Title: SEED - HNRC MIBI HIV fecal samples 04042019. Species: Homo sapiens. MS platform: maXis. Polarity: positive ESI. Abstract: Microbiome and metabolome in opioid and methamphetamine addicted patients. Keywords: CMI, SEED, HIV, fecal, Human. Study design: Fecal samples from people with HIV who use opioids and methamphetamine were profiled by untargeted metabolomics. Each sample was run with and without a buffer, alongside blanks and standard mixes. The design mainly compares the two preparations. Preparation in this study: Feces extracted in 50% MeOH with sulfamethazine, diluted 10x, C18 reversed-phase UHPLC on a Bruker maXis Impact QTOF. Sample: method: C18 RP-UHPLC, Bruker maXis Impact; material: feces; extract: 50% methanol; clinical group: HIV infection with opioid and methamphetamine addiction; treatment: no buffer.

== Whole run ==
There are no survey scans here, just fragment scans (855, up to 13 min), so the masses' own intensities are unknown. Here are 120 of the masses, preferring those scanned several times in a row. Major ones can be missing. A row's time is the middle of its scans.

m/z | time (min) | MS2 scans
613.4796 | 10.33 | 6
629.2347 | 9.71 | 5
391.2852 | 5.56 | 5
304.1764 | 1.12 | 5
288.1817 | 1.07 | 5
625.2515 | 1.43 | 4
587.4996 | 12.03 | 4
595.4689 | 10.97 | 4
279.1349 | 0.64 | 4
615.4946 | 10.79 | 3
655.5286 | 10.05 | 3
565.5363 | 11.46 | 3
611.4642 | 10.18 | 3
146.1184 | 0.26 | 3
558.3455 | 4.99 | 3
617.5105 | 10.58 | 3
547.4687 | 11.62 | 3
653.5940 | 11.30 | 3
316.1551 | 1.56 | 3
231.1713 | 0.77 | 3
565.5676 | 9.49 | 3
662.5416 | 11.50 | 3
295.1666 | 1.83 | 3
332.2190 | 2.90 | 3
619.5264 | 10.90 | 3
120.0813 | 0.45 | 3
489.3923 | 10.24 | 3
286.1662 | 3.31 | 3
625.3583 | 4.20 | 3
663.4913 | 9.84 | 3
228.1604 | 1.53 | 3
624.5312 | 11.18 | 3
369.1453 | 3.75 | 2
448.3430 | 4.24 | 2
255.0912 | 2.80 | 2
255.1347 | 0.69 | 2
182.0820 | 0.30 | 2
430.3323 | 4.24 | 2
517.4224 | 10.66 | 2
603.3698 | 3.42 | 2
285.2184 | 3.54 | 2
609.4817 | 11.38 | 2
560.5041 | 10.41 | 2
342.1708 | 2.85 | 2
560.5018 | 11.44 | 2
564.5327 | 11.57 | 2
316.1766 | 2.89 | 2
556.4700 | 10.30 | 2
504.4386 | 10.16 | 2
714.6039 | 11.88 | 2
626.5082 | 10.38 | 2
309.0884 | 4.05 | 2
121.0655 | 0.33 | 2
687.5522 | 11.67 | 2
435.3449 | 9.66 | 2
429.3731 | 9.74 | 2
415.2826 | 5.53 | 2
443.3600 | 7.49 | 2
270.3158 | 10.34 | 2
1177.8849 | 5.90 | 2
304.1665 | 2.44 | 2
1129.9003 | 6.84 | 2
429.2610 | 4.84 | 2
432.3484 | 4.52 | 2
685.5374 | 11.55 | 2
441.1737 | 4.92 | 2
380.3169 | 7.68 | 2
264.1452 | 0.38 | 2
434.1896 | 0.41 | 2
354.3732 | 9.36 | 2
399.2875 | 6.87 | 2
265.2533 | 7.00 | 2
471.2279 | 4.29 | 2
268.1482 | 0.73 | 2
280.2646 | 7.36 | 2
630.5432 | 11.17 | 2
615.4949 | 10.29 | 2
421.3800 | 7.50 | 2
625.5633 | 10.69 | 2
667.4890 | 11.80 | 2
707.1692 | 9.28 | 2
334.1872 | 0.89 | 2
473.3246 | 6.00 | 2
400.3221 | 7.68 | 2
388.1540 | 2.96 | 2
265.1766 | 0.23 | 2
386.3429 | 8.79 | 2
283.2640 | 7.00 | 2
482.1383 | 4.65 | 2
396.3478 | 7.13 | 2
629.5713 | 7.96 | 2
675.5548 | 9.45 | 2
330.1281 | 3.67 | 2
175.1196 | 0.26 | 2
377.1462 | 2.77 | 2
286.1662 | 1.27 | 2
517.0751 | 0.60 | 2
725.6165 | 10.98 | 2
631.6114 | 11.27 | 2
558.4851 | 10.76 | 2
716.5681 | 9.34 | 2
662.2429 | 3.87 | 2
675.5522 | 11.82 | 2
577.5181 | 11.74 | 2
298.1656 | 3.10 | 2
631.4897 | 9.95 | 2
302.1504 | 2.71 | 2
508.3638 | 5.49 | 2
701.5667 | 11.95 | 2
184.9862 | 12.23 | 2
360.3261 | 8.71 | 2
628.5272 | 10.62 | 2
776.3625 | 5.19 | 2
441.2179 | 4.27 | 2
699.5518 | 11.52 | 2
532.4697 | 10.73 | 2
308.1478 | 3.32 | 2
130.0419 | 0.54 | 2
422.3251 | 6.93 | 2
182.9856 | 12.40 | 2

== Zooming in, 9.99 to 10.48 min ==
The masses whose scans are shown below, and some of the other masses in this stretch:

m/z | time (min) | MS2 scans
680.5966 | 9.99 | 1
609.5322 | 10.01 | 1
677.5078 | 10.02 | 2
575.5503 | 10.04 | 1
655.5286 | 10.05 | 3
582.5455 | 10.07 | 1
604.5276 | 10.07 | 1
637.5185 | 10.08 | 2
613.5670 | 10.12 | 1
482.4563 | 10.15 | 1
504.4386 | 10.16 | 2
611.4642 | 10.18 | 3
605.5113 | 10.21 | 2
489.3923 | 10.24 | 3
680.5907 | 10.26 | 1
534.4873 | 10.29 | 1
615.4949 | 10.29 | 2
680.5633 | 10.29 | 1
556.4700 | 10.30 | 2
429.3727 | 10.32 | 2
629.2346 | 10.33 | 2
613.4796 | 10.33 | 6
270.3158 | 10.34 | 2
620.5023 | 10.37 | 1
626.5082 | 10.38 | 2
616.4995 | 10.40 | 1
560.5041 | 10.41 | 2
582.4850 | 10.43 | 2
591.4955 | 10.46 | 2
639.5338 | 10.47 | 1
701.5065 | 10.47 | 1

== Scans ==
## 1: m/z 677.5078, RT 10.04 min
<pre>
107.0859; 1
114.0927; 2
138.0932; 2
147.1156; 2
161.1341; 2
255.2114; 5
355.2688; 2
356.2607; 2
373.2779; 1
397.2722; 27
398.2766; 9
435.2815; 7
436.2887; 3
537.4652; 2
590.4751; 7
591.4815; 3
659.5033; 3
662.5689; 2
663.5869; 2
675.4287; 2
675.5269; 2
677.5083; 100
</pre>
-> Likely formula C37H70N2O7 ([M+Na]+, ion C37H70N2NaO7+). (p = 0.93). Class: Carboxylic acids and derivatives. A better scan would help confirm this.
Peak formulas, by exact mass: m/z 107.0859 C8H11+; m/z 114.0927 C6H12NO+; m/z 161.1341 C12H17+; m/z 255.2114 C19H27+; m/z 356.2607 C23H34NO2+; m/z 397.2722 C21H37N2O5+; m/z 590.4751 C34H65NNaO5+; m/z 659.5033 C37H68N2NaO6+; m/z 677.5083 C37H70N2NaO7+ (precursor)
Possible structures for C37H70N2O7 [M+Na]+ (probability): CC(C)CCCCCCCCCCCC(=O)OC(CCCCCCCCCCCC(C)C)CC(=O)NCC(=O)NC(CO)C(=O)O, p=43%; NAGlySer 15:0/17:0, CCCCCCCCCCCCCCC(=O)OC(CCCCCCCC)CCCCCCCC(=O)NCC(=O)NC(CO)C(=O)O, p=6%; CCCC(C)CCCCCCCCCC(CC(=O)NCC(=O)NC(CO)C(=O)O)OC(=O)CCCCCCCCCCCC(C)C, p=4%; other, p=47%

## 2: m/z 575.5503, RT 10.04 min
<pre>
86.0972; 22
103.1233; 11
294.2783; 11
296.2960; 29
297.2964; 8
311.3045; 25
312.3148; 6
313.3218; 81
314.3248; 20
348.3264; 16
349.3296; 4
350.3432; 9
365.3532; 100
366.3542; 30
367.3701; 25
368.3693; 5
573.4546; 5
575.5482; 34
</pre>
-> Likely formula C37H70N2O2 ([M+H]+, ion C37H71N2O2+). (p = 0.85).
Peak formulas, by exact mass: m/z 86.0972 C5H12N+; m/z 103.1233 C5H15N2+; m/z 296.2960 C19H38NO+; m/z 313.3218 C19H41N2O+; m/z 348.3264 C23H42NO+; m/z 350.3432 C23H44NO+; m/z 365.3532 C23H45N2O+; m/z 367.3701 C23H47N2O+; m/z 575.5482 C37H71N2O2+ (precursor)
Possible structures for C37H70N2O2 [M+H]+ (probability): CCCCCC=CCC=CCCCCCCCC(=O)NCCCCCNC(=O)CCCCCCCCCCCCC (in silico), p=20%; other, p=80%

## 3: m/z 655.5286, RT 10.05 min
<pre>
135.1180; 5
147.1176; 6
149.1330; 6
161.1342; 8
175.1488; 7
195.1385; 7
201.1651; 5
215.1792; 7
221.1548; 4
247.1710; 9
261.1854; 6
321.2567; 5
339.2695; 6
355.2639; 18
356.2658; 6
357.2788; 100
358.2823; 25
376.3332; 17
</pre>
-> Likely formula C37H70N2O7 ([M+H]+, ion C37H71N2O7+). A better scan would help confirm this. (p = 0.75).
Peak formulas, by exact mass: m/z 135.1180 C10H15+; m/z 147.1176 C11H15+; m/z 149.1330 C11H17+; m/z 175.1488 C13H19+; m/z 195.1385 C12H19O2+; m/z 201.1651 C15H21+; m/z 215.1792 C16H23+; m/z 221.1548 C14H21O2+; m/z 247.1710 C16H23O2+; m/z 261.1854 C17H25O2+; m/z 321.2567 C19H33N2O2+; m/z 339.2695 C24H35O+; m/z 355.2639 C24H35O2+; m/z 357.2788 C24H37O2+
Possible structures for C37H70N2O7 [M+H]+ (probability): NAGlySer 15:0/17:0, CCCCCCCCCCCCCCC(=O)OC(CCCCCCCC)CCCCCCCC(=O)NCC(=O)NC(CO)C(=O)O, p=25%; CC(C)CCCCCCCCCCCC(=O)OC(CCCCCCCCCCCC(C)C)CC(=O)NCC(=O)NC(CO)C(=O)O, p=19%; CCCCCCCCCCCCCCCC(=O)OC(CCCCCCCCCCCCCC)C(=O)NCC(=O)NC(CO)C(=O)O, p=4%; CCCC(C)CCCCCCCCCC(CC(=O)NCC(=O)NC(CO)C(=O)O)OC(=O)CCCCCCCCCCCC(C)C, p=3%; CCCCCCCCCCCCCCCCCCCCCC(=O)OC(CCC)CCCCCC(=O)NCC(=O)NC(CO)C(=O)O, p=3%; other, p=46%

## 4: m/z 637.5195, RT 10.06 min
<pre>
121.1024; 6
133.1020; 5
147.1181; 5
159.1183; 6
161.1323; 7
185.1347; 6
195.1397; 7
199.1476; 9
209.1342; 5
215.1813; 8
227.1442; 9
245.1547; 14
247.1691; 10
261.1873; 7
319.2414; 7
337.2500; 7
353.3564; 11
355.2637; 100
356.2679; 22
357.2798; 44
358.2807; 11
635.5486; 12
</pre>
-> Comes out with scan 3, and the two masses fit one molecule, C37H70N2O7, as [M+H]+ there and [M+H-H2O]+ here. Going by this scan only: Likely CCCCCC=CCC=CCCCCCCCC(=O)OC1CCC2(C)C(CCC3C2CC(O)C2(C)C(C(C)CCC(=O)O)CCC32)C1 or a close isomer (C42H70O5, [M+H-H2O]+). (p = 0.89). Class: Steroids and steroid derivatives.
Peak formulas, by exact mass: m/z 121.1024 C9H13+; m/z 133.1020 C10H13+; m/z 147.1181 C11H15+; m/z 159.1183 C12H15+; m/z 161.1323 C12H17+; m/z 195.1397 C12H19O2+; m/z 209.1342 C16H17+; m/z 215.1813 C16H23+; m/z 227.1442 C16H19O+; m/z 245.1547 C16H21O2+; m/z 247.1691 C16H23O2+; m/z 261.1873 C17H25O2+; m/z 355.2637 C24H35O2+; m/z 357.2798 C24H37O2+
Possible structures for C42H70O5 [M+H-H2O]+ (probability): CCCCCC=CCC=CCCCCCCCC(=O)OC1CCC2(C)C(CCC3C2CC(O)C2(C)C(C(C)CCC(=O)O)CCC32)C1, p=35%; CCCCCC=CCC=CCCCCCCCC(=O)OC1CCC2(C)C(C1)CC(O)C1C2CCC2(C)C(C(C)CCC(=O)O)CCC12 (in silico), p=7%; other, p=58%

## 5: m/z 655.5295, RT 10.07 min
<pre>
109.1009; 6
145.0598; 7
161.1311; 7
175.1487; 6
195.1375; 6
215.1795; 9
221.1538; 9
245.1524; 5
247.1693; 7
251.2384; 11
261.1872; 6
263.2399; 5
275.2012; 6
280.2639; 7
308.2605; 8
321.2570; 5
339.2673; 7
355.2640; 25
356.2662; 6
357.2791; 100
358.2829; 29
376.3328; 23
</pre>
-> Elutes with scan 4, and together they fit one molecule, C42H70O5, as [M+H-H2O]+ there and [M+H]+ here. Going by this scan only: Likely formula C37H70N2O7 ([M+H]+, ion C37H71N2O7+). A better scan would help confirm this. (p = 0.71).
Peak formulas, by exact mass: m/z 109.1009 C8H13+; m/z 175.1487 C13H19+; m/z 215.1795 C16H23+; m/z 221.1538 C14H21O2+; m/z 247.1693 C16H23O2+; m/z 251.2384 C17H31O+; m/z 261.1872 C17H25O2+; m/z 275.2012 C18H27O2+; m/z 280.2639 C18H34NO+; m/z 308.2605 C19H34NO2+; m/z 339.2673 C19H35N2O3+; m/z 355.2640 C24H35O2+; m/z 357.2791 C24H37O2+
Possible structures for C37H70N2O7 [M+H]+ (probability): NAGlySer 15:0/17:0, CCCCCCCCCCCCCCC(=O)OC(CCCCCCCC)CCCCCCCC(=O)NCC(=O)NC(CO)C(=O)O, p=25%; CC(C)CCCCCCCCCCCC(=O)OC(CCCCCCCCCCCC(C)C)CC(=O)NCC(=O)NC(CO)C(=O)O, p=19%; CCCCCCCCCCCCCCCC(=O)OC(CCCCCCCCCCCCCC)C(=O)NCC(=O)NC(CO)C(=O)O, p=4%; CCCC(C)CCCCCCCCCC(CC(=O)NCC(=O)NC(CO)C(=O)O)OC(=O)CCCCCCCCCCCC(C)C, p=3%; CCCCCCCCCCCCCCCCCCCCCC(=O)OC(CCC)CCCCCC(=O)NCC(=O)NC(CO)C(=O)O, p=3%; other, p=46%

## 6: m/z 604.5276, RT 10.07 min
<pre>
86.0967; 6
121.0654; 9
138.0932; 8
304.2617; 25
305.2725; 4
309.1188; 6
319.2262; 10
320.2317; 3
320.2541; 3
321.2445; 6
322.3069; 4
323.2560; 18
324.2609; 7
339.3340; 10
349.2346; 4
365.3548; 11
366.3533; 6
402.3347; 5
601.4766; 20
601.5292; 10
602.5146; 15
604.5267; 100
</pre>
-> Small ions: 121.0654 C8H9O+, 86.0967 C5H12N+.

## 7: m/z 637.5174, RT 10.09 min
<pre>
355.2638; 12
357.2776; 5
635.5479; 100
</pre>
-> Appears at about the same time as scan 3, and together they fit one molecule, C37H70N2O7, as [M+H]+ there and [M+H-H2O]+ here. Going by this scan only: Tentative composition C42H69O4+. A better scan would help confirm this. Some main peaks are unassigned, so the spectrum may be mixed.

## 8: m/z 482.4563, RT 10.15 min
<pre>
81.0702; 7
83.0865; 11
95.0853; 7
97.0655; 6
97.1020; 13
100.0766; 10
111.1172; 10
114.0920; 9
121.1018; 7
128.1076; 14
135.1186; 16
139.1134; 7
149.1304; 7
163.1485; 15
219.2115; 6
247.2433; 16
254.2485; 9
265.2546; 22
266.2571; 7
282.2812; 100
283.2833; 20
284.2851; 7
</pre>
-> Candidate ion formulas, none certain: C30H60NO3+, score 0.40. Small ions: 163.1485 C12H19+, 121.1018 C9H13+, 114.0920 C6H12NO+, 111.1172 C8H15+, 100.0766 C5H10NO+, 97.1020 C7H13+, 97.0655 C6H9O+, 95.0853 C7H11+, 83.0865 C6H11+, 81.0702 C6H9+.

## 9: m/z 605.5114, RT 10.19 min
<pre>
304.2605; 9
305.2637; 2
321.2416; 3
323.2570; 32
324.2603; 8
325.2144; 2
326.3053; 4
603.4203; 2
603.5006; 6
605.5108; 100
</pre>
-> [M+Na]+ of C36H70O5; a weak lead is 12-(12-hydroxyoctadecanoyloxy)octadecanoic acid, CCCCCCC(O)CCCCCCCCCCC(=O)OC(CCCCCC)CCCCCCCCCCC(=O)O or something close to it. This ion alone may not settle the call. (p = 0.50).
Peak formulas, by exact mass: m/z 321.2416 C18H34NaO3+; m/z 323.2570 C18H36NaO3+; m/z 605.5108 C36H70NaO5+ (precursor)

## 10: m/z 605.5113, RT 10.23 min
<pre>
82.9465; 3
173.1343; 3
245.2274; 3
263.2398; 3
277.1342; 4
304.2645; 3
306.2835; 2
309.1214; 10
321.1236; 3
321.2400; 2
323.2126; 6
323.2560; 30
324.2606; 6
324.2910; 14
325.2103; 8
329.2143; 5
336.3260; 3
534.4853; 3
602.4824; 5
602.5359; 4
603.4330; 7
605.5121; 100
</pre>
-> Tentative composition C36H70NaO5+. This ion alone may not settle the call.

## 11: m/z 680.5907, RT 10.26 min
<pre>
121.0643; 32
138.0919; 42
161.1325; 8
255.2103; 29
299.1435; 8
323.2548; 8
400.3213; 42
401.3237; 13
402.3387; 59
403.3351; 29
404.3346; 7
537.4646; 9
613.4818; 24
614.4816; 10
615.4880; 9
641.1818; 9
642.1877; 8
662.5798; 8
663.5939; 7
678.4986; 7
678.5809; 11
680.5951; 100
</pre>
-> Losses from the precursor: H2O to 662.5798. Small ions: 161.1325 C12H17+.

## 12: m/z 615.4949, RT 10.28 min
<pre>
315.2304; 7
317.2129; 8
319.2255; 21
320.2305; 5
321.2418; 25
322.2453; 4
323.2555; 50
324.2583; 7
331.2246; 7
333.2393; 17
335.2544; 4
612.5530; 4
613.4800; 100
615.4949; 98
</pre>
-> Tentative composition C37H68NaO5+.

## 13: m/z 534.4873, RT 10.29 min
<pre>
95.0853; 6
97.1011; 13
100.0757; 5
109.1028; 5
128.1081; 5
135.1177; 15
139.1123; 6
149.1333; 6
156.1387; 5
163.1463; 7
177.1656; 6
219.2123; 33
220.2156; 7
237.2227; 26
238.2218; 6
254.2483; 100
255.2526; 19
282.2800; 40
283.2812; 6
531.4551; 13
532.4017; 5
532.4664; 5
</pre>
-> Candidate ion formulas, none certain: C34H64NO3+, score 0.33. Small ions: 149.1333 C11H17+, 135.1177 C10H15+, 97.1011 C7H13+, 95.0853 C7H11+.

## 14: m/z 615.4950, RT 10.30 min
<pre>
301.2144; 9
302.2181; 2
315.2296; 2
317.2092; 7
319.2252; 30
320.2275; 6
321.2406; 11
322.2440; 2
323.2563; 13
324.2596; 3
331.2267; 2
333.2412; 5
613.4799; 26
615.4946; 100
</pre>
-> Tentative composition C37H68NaO5+. (p = 0.54).
Peak formulas, by exact mass: m/z 301.2144 C18H30NaO2+; m/z 315.2296 C19H32NaO2+; m/z 317.2092 C18H30NaO3+; m/z 319.2252 C18H32NaO3+; m/z 321.2406 C18H34NaO3+; m/z 323.2563 C18H36NaO3+; m/z 333.2412 C19H34NaO3+; m/z 615.4946 C37H68NaO5+ (precursor)
Possible structures for C37H68O5 [M+Na]+ (probability): CCCCCCC(O)CC=CCCCCCCCC(=O)OC(CC=CCCCCCCCC(=O)OC)CCCCCC, p=7%; 12-[(Z)-12-methoxyoctadec-9-enoyl]oxyoctadec-9-enoic acid, CCCCCCC(CC=CCCCCCCCC(=O)OC(CC=CCCCCCCCC(=O)O)CCCCCC)OC, p=3%; other, p=90%

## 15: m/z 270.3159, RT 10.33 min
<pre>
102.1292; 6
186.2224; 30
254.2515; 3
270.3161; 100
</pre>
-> Composition C18H40N+; not identified further. (p = 0.99). Class: Organonitrogen compounds.
Peak formulas, by exact mass: m/z 186.2224 C12H28N+; m/z 270.3161 C18H40N+ (precursor)

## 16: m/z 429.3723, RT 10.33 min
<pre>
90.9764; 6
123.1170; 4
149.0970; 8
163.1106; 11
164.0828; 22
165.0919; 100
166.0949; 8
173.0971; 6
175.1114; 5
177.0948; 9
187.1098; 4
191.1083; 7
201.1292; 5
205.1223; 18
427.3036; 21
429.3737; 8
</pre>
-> Composition C29H49O2+; not identified further. A better scan would help confirm this. (p = 0.94).
Peak formulas, by exact mass: m/z 123.1170 C9H15+; m/z 149.0970 C10H13O+; m/z 165.0919 C10H13O2+; m/z 173.0971 C12H13O+; m/z 191.1083 C12H15O2+; m/z 201.1292 C14H17O+; m/z 205.1223 C13H17O2+; m/z 429.3737 C29H49O2+ (precursor)

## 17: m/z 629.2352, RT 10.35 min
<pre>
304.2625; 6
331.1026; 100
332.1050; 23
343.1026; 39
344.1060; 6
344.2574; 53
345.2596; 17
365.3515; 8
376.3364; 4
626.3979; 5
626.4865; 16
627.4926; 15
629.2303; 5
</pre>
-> Candidate ion formulas, none certain: C31H37N2O12+, score 0.10.

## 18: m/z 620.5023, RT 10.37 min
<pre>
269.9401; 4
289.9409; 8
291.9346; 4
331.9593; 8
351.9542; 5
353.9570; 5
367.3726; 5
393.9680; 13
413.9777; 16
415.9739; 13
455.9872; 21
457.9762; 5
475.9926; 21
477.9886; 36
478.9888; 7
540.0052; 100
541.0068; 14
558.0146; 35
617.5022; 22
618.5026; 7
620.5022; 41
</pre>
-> Reads as inorganic or metal-containing ion. (p = 0.80)

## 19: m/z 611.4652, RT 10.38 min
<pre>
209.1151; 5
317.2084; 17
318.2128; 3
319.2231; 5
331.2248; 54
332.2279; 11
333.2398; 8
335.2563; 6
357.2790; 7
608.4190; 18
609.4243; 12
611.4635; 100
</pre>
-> Tentative composition C37H64NaO5+.
Peak formulas, by exact mass: m/z 209.1151 C10H18NaO3+; m/z 317.2084 C18H30NaO3+; m/z 331.2248 C19H32NaO3+; m/z 333.2398 C19H34NaO3+; m/z 335.2563 C19H36NaO3+; m/z 611.4635 C37H64NaO5+ (precursor)

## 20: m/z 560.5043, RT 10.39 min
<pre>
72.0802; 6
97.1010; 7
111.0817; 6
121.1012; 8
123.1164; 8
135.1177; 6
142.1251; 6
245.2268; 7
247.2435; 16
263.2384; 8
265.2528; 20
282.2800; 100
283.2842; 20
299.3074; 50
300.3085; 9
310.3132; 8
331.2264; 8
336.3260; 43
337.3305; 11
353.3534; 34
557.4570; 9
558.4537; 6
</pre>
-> Tentative composition C36H66NO3+. A better scan would help confirm this. (p = 0.75).
Peak formulas, by exact mass: m/z 97.1010 C7H13+; m/z 111.0817 C7H11O+; m/z 121.1012 C9H13+; m/z 123.1164 C9H15+; m/z 135.1177 C10H15+; m/z 245.2268 C18H29+; m/z 247.2435 C18H31+; m/z 263.2384 C18H31O+; m/z 265.2528 C18H33O+; m/z 282.2800 C18H36NO+; m/z 310.3132 C20H40NO+; m/z 336.3260 C22H42NO+

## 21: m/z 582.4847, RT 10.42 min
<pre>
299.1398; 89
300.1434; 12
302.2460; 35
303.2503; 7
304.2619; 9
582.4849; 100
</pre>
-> Tentative composition C36H65NNaO3+. This ion alone may not settle the call.

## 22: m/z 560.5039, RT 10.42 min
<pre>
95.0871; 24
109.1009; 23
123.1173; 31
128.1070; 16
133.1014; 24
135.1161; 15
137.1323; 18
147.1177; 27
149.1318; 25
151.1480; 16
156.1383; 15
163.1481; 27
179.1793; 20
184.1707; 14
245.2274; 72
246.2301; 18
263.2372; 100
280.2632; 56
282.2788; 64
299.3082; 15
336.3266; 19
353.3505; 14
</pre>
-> Tentative composition C36H66NO3+. (p = 0.76).
Peak formulas, by exact mass: m/z 109.1009 C8H13+; m/z 123.1173 C9H15+; m/z 133.1014 C10H13+; m/z 137.1323 C10H17+; m/z 147.1177 C11H15+; m/z 151.1480 C11H19+; m/z 156.1383 C9H18NO+; m/z 163.1481 C12H19+; m/z 179.1793 C13H23+; m/z 184.1707 C11H22NO+; m/z 245.2274 C18H29+; m/z 263.2372 C18H31O+; m/z 280.2632 C18H34NO+; m/z 282.2788 C18H36NO+; m/z 336.3266 C22H42NO+

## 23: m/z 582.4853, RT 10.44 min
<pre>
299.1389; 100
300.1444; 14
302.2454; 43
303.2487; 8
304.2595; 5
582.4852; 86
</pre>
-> Tentative composition C36H65NNaO3+. This ion alone may not settle the call.

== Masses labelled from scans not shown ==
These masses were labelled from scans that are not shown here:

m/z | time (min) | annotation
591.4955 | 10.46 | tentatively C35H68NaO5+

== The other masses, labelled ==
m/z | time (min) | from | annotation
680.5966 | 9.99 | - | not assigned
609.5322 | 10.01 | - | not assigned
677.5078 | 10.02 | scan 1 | probably C37H70N2O7 [M+Na]+
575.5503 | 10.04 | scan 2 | probably C37H70N2O2 [M+H]+
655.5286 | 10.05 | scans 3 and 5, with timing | probably C37H70N2O7 [M+H]+, though it may just be [M+H]+ of the molecule that gives 637.5185 (C42H70O5)
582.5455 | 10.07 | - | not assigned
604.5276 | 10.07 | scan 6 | not assigned
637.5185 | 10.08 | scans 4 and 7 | likely CCCCCC=CCC=CCCCCCCCC(=O)OC1CCC2(C)C(CCC3C2CC(O)C2(C)C(C(C)CCC(=O)O)CCC32)C1 or an isomer, C42H70O5 [M+H-H2O]+
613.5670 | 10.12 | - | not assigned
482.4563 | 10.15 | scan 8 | not assigned
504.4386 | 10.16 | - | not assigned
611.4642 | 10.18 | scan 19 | tentatively C37H64NaO5+
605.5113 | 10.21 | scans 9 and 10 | tentatively 12-(12-hydroxyoctadecanoyloxy)octadecanoic acid or an isomer, C36H70O5 [M+Na]+, usually a lab contaminant
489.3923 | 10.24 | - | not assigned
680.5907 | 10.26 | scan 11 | not assigned
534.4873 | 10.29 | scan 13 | not assigned
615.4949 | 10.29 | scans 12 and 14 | tentatively C37H68NaO5+
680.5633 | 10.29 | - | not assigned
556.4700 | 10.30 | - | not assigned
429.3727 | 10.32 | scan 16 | probably C29H49O2+
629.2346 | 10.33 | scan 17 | not assigned
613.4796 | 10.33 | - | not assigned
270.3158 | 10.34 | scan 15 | C18H40N+
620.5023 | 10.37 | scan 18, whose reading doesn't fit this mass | not assigned
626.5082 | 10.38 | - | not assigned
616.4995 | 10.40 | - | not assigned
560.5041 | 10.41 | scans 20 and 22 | tentatively C36H66NO3+
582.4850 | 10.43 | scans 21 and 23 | tentatively C36H65NNaO3+
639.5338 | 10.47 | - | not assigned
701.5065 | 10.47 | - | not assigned